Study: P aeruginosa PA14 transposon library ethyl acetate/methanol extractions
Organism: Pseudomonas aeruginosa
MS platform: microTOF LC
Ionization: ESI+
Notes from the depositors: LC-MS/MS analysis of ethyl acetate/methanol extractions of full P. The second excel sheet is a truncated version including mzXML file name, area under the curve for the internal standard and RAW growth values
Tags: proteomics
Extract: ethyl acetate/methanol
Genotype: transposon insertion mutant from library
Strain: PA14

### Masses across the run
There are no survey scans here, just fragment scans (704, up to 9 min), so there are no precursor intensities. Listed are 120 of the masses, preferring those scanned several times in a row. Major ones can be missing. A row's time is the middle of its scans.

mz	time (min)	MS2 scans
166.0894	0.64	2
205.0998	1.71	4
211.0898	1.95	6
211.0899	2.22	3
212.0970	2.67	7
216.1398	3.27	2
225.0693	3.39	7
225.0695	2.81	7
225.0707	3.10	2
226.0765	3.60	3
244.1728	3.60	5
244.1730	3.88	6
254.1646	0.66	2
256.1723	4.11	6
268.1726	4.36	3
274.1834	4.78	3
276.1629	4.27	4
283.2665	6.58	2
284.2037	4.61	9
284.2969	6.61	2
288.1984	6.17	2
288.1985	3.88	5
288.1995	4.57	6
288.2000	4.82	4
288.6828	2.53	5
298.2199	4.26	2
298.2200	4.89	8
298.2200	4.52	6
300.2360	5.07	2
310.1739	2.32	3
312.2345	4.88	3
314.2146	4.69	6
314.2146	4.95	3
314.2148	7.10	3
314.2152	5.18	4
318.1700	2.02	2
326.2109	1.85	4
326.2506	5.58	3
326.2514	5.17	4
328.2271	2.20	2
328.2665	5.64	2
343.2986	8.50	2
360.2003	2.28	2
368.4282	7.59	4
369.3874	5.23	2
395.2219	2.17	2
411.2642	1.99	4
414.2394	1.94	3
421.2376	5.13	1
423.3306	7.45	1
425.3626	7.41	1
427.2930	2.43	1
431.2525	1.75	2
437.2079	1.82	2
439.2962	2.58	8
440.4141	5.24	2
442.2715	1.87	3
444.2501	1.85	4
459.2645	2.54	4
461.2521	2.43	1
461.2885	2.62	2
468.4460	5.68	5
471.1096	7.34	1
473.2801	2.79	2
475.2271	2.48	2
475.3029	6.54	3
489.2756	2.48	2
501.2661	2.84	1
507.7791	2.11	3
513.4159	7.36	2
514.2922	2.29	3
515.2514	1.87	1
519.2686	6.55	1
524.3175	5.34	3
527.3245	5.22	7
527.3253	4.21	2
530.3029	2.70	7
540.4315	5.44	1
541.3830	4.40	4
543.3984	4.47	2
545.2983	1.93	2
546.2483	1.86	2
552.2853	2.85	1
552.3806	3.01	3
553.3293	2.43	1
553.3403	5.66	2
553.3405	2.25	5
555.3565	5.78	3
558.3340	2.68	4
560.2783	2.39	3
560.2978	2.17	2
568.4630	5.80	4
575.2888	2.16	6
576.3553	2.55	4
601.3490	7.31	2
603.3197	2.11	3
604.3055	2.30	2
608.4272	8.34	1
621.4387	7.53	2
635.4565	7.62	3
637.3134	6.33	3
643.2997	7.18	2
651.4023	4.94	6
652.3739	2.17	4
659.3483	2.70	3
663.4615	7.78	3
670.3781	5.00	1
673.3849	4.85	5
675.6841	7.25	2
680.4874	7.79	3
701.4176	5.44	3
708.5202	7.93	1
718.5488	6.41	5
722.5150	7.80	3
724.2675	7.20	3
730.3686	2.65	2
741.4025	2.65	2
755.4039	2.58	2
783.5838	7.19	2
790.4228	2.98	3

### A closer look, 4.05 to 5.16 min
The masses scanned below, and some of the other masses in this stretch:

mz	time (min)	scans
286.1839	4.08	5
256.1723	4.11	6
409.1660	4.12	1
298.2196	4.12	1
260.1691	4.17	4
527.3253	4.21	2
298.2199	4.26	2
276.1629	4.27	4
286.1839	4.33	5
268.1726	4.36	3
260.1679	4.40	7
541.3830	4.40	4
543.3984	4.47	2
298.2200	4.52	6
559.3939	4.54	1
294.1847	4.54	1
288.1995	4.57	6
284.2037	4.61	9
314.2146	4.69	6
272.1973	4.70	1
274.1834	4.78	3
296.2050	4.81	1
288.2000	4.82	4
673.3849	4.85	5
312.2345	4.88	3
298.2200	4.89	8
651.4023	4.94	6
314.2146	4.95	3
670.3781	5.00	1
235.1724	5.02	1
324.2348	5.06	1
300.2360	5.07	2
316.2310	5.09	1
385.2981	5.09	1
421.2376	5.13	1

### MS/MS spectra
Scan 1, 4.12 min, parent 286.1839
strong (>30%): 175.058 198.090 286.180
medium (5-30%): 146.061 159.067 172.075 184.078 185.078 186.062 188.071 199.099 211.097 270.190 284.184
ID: Tentatively 1-hydroxy-2-(non-1-en-1-yl)quinolin-4-one, CCCCCCCC=Cc1cc(=O)c2ccccc2n1O (C18H23NO2, [M+H]+).

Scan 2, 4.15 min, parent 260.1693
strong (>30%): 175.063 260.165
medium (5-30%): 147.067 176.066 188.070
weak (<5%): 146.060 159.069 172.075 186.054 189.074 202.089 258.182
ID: Ion C16H22NO2+, likely [M+H]+ of C16H21NO2; structure open.
Fragment ions: 146.060 C9H8NO+; 188.070 C11H10NO2+ (loss of C5H12); 260.165 C16H22NO2+ precursor
Candidates for C16H21NO2 [M+H]+, with the chance of each: 2-heptyl-3-hydroxy-4(1H)-Quinolone, CCCCCCCc1nc2ccccc2c(O)c1O 25%; none of these 75%

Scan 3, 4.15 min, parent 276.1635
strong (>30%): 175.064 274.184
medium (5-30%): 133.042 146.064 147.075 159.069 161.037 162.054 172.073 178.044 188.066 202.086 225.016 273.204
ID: Probably not a sample metabolite as such: calcium adduct ion, CaC15H26NO+. A better scan would help confirm this.

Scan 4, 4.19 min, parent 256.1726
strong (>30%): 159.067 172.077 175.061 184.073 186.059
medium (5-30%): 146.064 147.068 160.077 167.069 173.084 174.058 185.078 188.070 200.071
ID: Probably not a sample metabolite as such: calcium adduct ion, CaC13H28O2+.

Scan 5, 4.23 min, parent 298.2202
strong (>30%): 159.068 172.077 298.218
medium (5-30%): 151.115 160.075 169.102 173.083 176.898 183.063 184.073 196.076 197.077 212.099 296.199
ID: Ion C20H28NO+, likely [M+H]+ of C20H27NO; structure open. A better scan would help confirm this.
Fragment ions: 160.075 C10H10NO+; 169.102 C13H13+; 172.077 C11H10NO+; 298.218 C20H28NO+ precursor
Candidates for C20H27NO [M+H]+, with the chance of each: 2-[(Z)-undec-4-enyl]-1H-quinolin-4-one, CCCCCCC=CCCCc1cc(=O)c2ccccc2[nH]1 9%; 2-undec-3-enyl-1H-quinolin-4-one, CCCCCCCC=CCCc1cc(=O)c2ccccc2[nH]1 4%; none of these 87%

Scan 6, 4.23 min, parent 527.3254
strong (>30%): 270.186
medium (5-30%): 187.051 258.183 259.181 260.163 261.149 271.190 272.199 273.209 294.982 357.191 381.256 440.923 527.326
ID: Tentatively Rha-C10-C10, CCCCCCCC(CC(=O)O)OC(=O)CC(CCCCCCC)OC1OC(C)C(O)C(O)C1O or a related isomer (C26H48O9, [M+Na]+). A better scan would help confirm this.
Fragment ions: 273.209 C15H29O4+
Candidates for C26H48O9 [M+Na]+, with the chance of each: Rha-C10-C10, CCCCCCCC(CC(=O)O)OC(=O)CC(CCCCCCC)OC1OC(C)C(O)C(O)C1O 28%; none of these 72%

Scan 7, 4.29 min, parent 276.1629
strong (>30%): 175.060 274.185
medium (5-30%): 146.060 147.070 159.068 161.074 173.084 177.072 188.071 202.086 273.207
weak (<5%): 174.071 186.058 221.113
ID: Ion C16H22NO3+, likely [M+H]+ of C16H21NO3; structure open. Much of the strong signal is not assigned to this ion.

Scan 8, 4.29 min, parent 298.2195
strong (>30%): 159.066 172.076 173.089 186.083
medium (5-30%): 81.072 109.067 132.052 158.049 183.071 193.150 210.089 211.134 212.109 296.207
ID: Best ion formula, uncertain: C20H28NO+. A better scan would help confirm this.

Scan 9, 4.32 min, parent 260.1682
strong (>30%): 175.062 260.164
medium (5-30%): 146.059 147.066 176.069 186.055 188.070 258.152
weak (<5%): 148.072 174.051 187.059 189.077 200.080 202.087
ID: Ion C16H22NO2+, likely [M+H]+ of C16H21NO2; structure open.
Fragment ions: 146.059 C9H8NO+; 176.069 C10H10NO2+ (loss of C6H12); 188.070 C11H10NO2+ (loss of C5H12); 260.164 C16H22NO2+ precursor
Candidates for C16H21NO2 [M+H]+, with the chance of each: 2-heptyl-3-hydroxy-4(1H)-Quinolone, CCCCCCCc1nc2ccccc2c(O)c1O 38%; none of these 62%

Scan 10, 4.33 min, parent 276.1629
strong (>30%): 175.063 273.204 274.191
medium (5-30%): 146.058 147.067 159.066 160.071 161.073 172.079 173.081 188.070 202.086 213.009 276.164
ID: Ion formula C16H22NO3+; adduct and structure open. A better scan would help confirm this. Much of the strong signal is not assigned to this ion.

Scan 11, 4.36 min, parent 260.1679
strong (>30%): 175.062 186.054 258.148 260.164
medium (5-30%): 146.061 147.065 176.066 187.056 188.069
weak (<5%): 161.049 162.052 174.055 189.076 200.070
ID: Ion C16H22NO2+, likely [M+H]+ of C16H21NO2; structure open.

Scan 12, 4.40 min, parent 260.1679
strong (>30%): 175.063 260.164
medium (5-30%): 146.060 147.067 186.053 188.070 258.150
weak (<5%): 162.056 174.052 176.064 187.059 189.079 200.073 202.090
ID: Tentatively 2-heptyl-3-hydroxy-4(1H)-Quinolone, CCCCCCCc1nc2ccccc2c(O)c1O (C16H21NO2, [M+H]+).
Fragment ions: 146.060 C9H8NO+; 162.056 C9H8NO2+ (loss of C7H14); 188.070 C11H10NO2+ (loss of C5H12); 260.164 C16H22NO2+ precursor
Candidates for C16H21NO2 [M+H]+, with the chance of each: 2-heptyl-3-hydroxy-4(1H)-Quinolone, CCCCCCCc1nc2ccccc2c(O)c1O 51%; none of these 49%

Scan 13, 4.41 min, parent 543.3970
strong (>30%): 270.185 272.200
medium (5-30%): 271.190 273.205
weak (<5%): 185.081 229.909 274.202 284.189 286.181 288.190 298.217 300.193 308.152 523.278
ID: Best ion formula, uncertain: C36H51N2O2+.
Fragment ions: 270.185 C18H24NO+; 272.200 C18H26NO+

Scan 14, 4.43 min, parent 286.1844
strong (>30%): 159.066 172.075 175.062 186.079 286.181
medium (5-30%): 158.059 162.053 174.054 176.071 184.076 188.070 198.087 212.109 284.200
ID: Ion C18H24NO2+, likely [M+H]+ of C18H23NO2; structure open.
Fragment ions: 158.059 C10H8NO+; 162.053 C9H8NO2+; 172.075 C11H10NO+; 174.054 C10H8NO2+; 176.071 C10H10NO2+; 184.076 C12H10NO+; 188.070 C11H10NO2+ (loss of C7H14); 212.109 C14H14NO+ (loss of C4H10O); 286.181 C18H24NO2+ precursor

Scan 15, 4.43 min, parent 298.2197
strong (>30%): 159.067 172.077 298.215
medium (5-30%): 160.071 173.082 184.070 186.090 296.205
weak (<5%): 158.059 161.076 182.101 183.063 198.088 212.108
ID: Tentatively CCCCCCCCC=CCc1cc(=O)c2ccccc2[nH]1 or a related isomer (C20H27NO, [M+H]+). Likely class: Quinolines and derivatives.
Fragment ions: 158.059 C10H8NO+; 172.077 C11H10NO+; 186.090 C12H12NO+; 212.108 C14H14NO+ (loss of C6H14); 298.215 C20H28NO+ precursor

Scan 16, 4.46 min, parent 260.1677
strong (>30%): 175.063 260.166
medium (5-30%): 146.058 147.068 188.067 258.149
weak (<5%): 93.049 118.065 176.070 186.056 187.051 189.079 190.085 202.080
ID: Tentatively 2-heptyl-3-hydroxy-4(1H)-Quinolone, CCCCCCCc1nc2ccccc2c(O)c1O (C16H21NO2, [M+H]+).
Fragment ions: 118.065 C8H8N+; 146.058 C9H8NO+; 176.070 C10H10NO2+ (loss of C6H12); 190.085 C11H12NO2+ (loss of C5H10); 260.166 C16H22NO2+ precursor
Candidates for C16H21NO2 [M+H]+, with the chance of each: 2-heptyl-3-hydroxy-4(1H)-Quinolone, CCCCCCCc1nc2ccccc2c(O)c1O 53%; none of these 47%

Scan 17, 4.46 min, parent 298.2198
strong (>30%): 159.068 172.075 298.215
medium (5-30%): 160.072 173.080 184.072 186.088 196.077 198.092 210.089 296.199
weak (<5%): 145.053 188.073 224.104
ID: Tentatively CCCCCCCCC=CCc1cc(=O)c2ccccc2[nH]1 or a related isomer (C20H27NO, [M+H]+).
Fragment ions: 172.075 C11H10NO+; 198.092 C13H12NO+; 298.215 C20H28NO+ precursor

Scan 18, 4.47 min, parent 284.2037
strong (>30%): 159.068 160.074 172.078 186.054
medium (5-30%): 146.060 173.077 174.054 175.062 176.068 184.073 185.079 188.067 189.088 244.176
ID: Probably not a sample metabolite as such: calcium adduct ion, CaC15H32O2+.

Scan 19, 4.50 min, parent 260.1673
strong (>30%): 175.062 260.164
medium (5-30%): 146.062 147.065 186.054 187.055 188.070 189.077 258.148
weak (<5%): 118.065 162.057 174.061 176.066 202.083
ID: Ion C16H22NO2+, likely [M+H]+ of C16H21NO2; structure open.
Fragment ions: 118.065 C8H8N+; 146.062 C9H8NO+; 162.057 C9H8NO2+ (loss of C7H14); 188.070 C11H10NO2+ (loss of C5H12); 260.164 C16H22NO2+ precursor
Candidates for C16H21NO2 [M+H]+, with the chance of each: 2-heptyl-3-hydroxy-4(1H)-Quinolone, CCCCCCCc1nc2ccccc2c(O)c1O 38%; none of these 62%

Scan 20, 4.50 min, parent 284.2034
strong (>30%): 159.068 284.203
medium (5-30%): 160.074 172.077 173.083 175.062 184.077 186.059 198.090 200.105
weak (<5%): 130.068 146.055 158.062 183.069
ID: Ion C19H26NO+, likely [M+H]+ of C19H25NO; structure open. Likely class: Quinolines and derivatives.
Fragment ions: 158.062 C10H8NO+; 172.077 C11H10NO+; 184.077 C12H10NO+; 198.090 C13H12NO+ (loss of C6H14); 200.105 C13H14NO+ (loss of C6H12); 284.203 C19H26NO+ precursor
Candidates for C19H25NO [M+H]+, with the chance of each: CCCCCCCCC=Cc1cc(=O)c2ccccc2[nH]1 (in silico) 13%; 3-methyl-2-[(E)-non-1-enyl]-1H-quinolin-4-one, CCCCCCCC=Cc1[nH]c2ccccc2c(=O)c1C 3%; none of these 84%

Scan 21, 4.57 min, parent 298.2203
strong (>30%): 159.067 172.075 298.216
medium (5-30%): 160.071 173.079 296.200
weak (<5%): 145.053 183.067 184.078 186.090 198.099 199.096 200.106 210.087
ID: Tentatively CCCCCCCCC=CCc1cc(=O)c2ccccc2[nH]1 or a related isomer (C20H27NO, [M+H]+). Likely class: Quinolines and derivatives.
Fragment ions: 172.075 C11H10NO+; 186.090 C12H12NO+; 200.106 C13H14NO+ (loss of C7H14); 298.216 C20H28NO+ precursor

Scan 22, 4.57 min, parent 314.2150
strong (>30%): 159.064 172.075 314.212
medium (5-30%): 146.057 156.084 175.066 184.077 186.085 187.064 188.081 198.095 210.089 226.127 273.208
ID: Best ion formula, uncertain: C20H28NO2+. A better scan would help confirm this.

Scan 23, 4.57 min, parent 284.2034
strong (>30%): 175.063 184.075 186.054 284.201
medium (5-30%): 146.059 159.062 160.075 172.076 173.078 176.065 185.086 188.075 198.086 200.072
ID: Probably not a sample metabolite as such: calcium adduct ion, CaC13H30N3O+.

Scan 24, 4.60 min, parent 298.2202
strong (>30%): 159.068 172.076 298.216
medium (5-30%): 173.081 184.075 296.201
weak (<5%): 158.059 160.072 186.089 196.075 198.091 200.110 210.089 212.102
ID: Tentatively CCCCCCCCC=CCc1cc(=O)c2ccccc2[nH]1 or a related isomer (C20H27NO, [M+H]+). Likely class: Quinolines and derivatives.
Fragment ions: 158.059 C10H8NO+; 172.076 C11H10NO+; 184.075 C12H10NO+; 186.089 C12H12NO+; 198.091 C13H12NO+; 298.216 C20H28NO+ precursor

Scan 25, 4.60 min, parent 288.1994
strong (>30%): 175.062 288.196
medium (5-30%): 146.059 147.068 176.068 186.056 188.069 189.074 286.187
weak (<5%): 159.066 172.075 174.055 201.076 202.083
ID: Probably not a sample metabolite as such: magnesium adduct ion, MgC14H29N2ONa+.

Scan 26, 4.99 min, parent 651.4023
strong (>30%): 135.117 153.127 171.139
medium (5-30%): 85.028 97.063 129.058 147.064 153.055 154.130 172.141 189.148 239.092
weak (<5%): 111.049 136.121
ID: Tentatively Rha-Rha-C10-C10, CCCCCCCC(CC(=O)O)OC(=O)CC(CCCCCCC)OC1OC(C)C(O)C(O)C1OC1OC(C)C(O)C(O)C1O or a related isomer (C32H58O13, [M+H]+).
Fragment ions: 85.028 C4H5O2+; 97.063 C6H9O+; 135.117 C10H15+; 147.064 C6H11O4+; 153.055 C8H9O3+; 153.127 C10H17O+; 171.139 C10H19O2+; 189.148 C10H21O3+; 239.092 C12H15O5+

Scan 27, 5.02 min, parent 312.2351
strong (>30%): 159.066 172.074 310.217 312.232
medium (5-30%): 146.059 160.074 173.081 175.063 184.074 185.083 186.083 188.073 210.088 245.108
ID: Ion C21H30NO+, likely [M+H]+ of C21H29NO; structure open. A better scan would help confirm this.
Fragment ions: 146.059 C9H8NO+; 160.074 C10H10NO+; 172.074 C11H10NO+; 312.232 C21H30NO+ precursor
Candidates for C21H29NO [M+H]+, with the chance of each: 2-(3'-(2'-hexylcyclopropyl)propyl)-4-hydroxyquinoline, CCCCCCC1CC1CCCc1cc(=O)c2ccccc2[nH]1 7%; CCCCCCCCCC=CCc1cc(=O)c2ccccc2[nH]1 (in silico) 6%; none of these 87%

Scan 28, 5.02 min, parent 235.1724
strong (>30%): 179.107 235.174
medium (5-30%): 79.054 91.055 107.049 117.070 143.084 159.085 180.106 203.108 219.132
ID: Tentatively 3,5-Ditert-butyl-4-hydroxybenzaldehyde, CC(C)(C)c1cc(C=O)cc(C(C)(C)C)c1O or a related isomer (C15H22O2, [M+H]+).
Fragment ions: 79.054 C6H7+; 91.055 C7H7+; 107.049 C7H7O+; 117.070 C9H9+; 179.107 C11H15O2+ (loss of C4H8)
Candidates for C15H22O2 [M+H]+, with the chance of each: 3,5-Ditert-butyl-4-hydroxybenzaldehyde, CC(C)(C)c1cc(C=O)cc(C(C)(C)C)c1O 49%; heptyl 2-methylbenzoate, CCCCCCCOC(=O)c1ccccc1C 16%; 3,5-Di-tert-butylsalicylaldehyde, CC(C)(C)c1cc(C=O)c(O)c(C(C)(C)C)c1 15%; 3,5-Di-tert-butylbenzoic acid, CC(C)(C)c1cc(C(=O)O)cc(C(C)(C)C)c1 7%; none of these 13%

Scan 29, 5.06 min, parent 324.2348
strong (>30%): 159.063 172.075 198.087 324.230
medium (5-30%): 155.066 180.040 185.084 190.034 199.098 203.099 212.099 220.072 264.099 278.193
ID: Best ion formula, uncertain: C22H30NO+. A better scan would help confirm this.

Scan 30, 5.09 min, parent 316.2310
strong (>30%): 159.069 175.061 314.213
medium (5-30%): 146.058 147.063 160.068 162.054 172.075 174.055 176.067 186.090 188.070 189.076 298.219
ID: Best ion formula, uncertain: C20H30NO2+.
Fragment ions: 162.054 C9H8NO2+; 172.075 C11H10NO+; 174.055 C10H8NO2+; 186.090 C12H12NO+; 188.070 C11H10NO2+; 298.219 C20H28NO+ (loss of H2O)

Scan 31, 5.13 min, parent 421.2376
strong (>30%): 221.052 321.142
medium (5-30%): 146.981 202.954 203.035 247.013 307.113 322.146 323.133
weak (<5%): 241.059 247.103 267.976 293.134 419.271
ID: Tentatively Tri(butoxyethyl)phosphate, CCCCOCCOP(=O)(OCCOCCCC)OCCOCCCC or a related isomer (C18H39O7P, [M+Na]+).
Fragment ions: 146.981 C2H5NaO4P+; 321.142 C12H27NaO6P+
Candidates for C18H39O7P [M+Na]+, with the chance of each: Tri(butoxyethyl)phosphate, CCCCOCCOP(=O)(OCCOCCCC)OCCOCCCC 35%; none of these 65%

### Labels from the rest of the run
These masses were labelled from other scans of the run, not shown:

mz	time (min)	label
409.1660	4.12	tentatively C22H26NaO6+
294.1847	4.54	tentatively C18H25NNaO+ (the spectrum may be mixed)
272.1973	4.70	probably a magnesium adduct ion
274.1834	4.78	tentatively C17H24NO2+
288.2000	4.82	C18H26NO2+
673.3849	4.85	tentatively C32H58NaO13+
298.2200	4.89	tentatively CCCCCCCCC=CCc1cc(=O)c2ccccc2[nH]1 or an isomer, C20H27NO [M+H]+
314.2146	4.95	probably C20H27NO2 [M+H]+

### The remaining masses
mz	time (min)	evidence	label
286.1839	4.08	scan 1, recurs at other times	tentatively 1-hydroxy-2-(non-1-en-1-yl)quinolin-4-one, C18H23NO2 [M+H]+ (perhaps background, or a peak's tail)
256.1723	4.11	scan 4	probably a calcium adduct ion
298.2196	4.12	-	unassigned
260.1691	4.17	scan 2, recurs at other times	probably C16H21NO2 [M+H]+ (perhaps background, or a peak's tail)
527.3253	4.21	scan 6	tentatively Rha-C10-C10 or an isomer, C26H48O9 [M+Na]+
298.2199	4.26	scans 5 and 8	probably C20H27NO [M+H]+
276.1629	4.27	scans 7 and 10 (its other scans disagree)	probably C16H21NO3 [M+H]+ (the spectrum may be mixed)
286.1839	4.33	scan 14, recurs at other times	probably C18H23NO2 [M+H]+ (perhaps background, or a peak's tail)
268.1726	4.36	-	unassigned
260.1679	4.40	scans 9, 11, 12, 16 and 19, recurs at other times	tentatively 2-heptyl-3-hydroxy-4(1H)-Quinolone, C16H21NO2 [M+H]+ (perhaps background, or a peak's tail)
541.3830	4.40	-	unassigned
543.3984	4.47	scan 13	tentatively C36H51N2O2+
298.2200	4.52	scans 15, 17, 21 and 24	tentatively CCCCCCCCC=CCc1cc(=O)c2ccccc2[nH]1 or an isomer, C20H27NO [M+H]+
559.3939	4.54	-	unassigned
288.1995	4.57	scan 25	probably a magnesium adduct ion
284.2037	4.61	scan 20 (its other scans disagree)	probably C19H25NO [M+H]+
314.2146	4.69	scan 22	tentatively C20H28NO2+
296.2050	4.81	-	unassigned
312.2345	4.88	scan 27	probably C21H29NO [M+H]+
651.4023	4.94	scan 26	tentatively Rha-Rha-C10-C10 or an isomer, C32H58O13 [M+H]+
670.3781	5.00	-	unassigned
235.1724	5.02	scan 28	tentatively 3,5-Ditert-butyl-4-hydroxybenzaldehyde or an isomer, C15H22O2 [M+H]+, usually a lab contaminant
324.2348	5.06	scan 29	tentatively C22H30NO+
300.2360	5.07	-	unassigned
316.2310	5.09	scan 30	tentatively C20H30NO2+
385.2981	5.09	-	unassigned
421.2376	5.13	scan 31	tentatively Tri(butoxyethyl)phosphate or an isomer, C18H39O7P [M+Na]+, usually a lab contaminant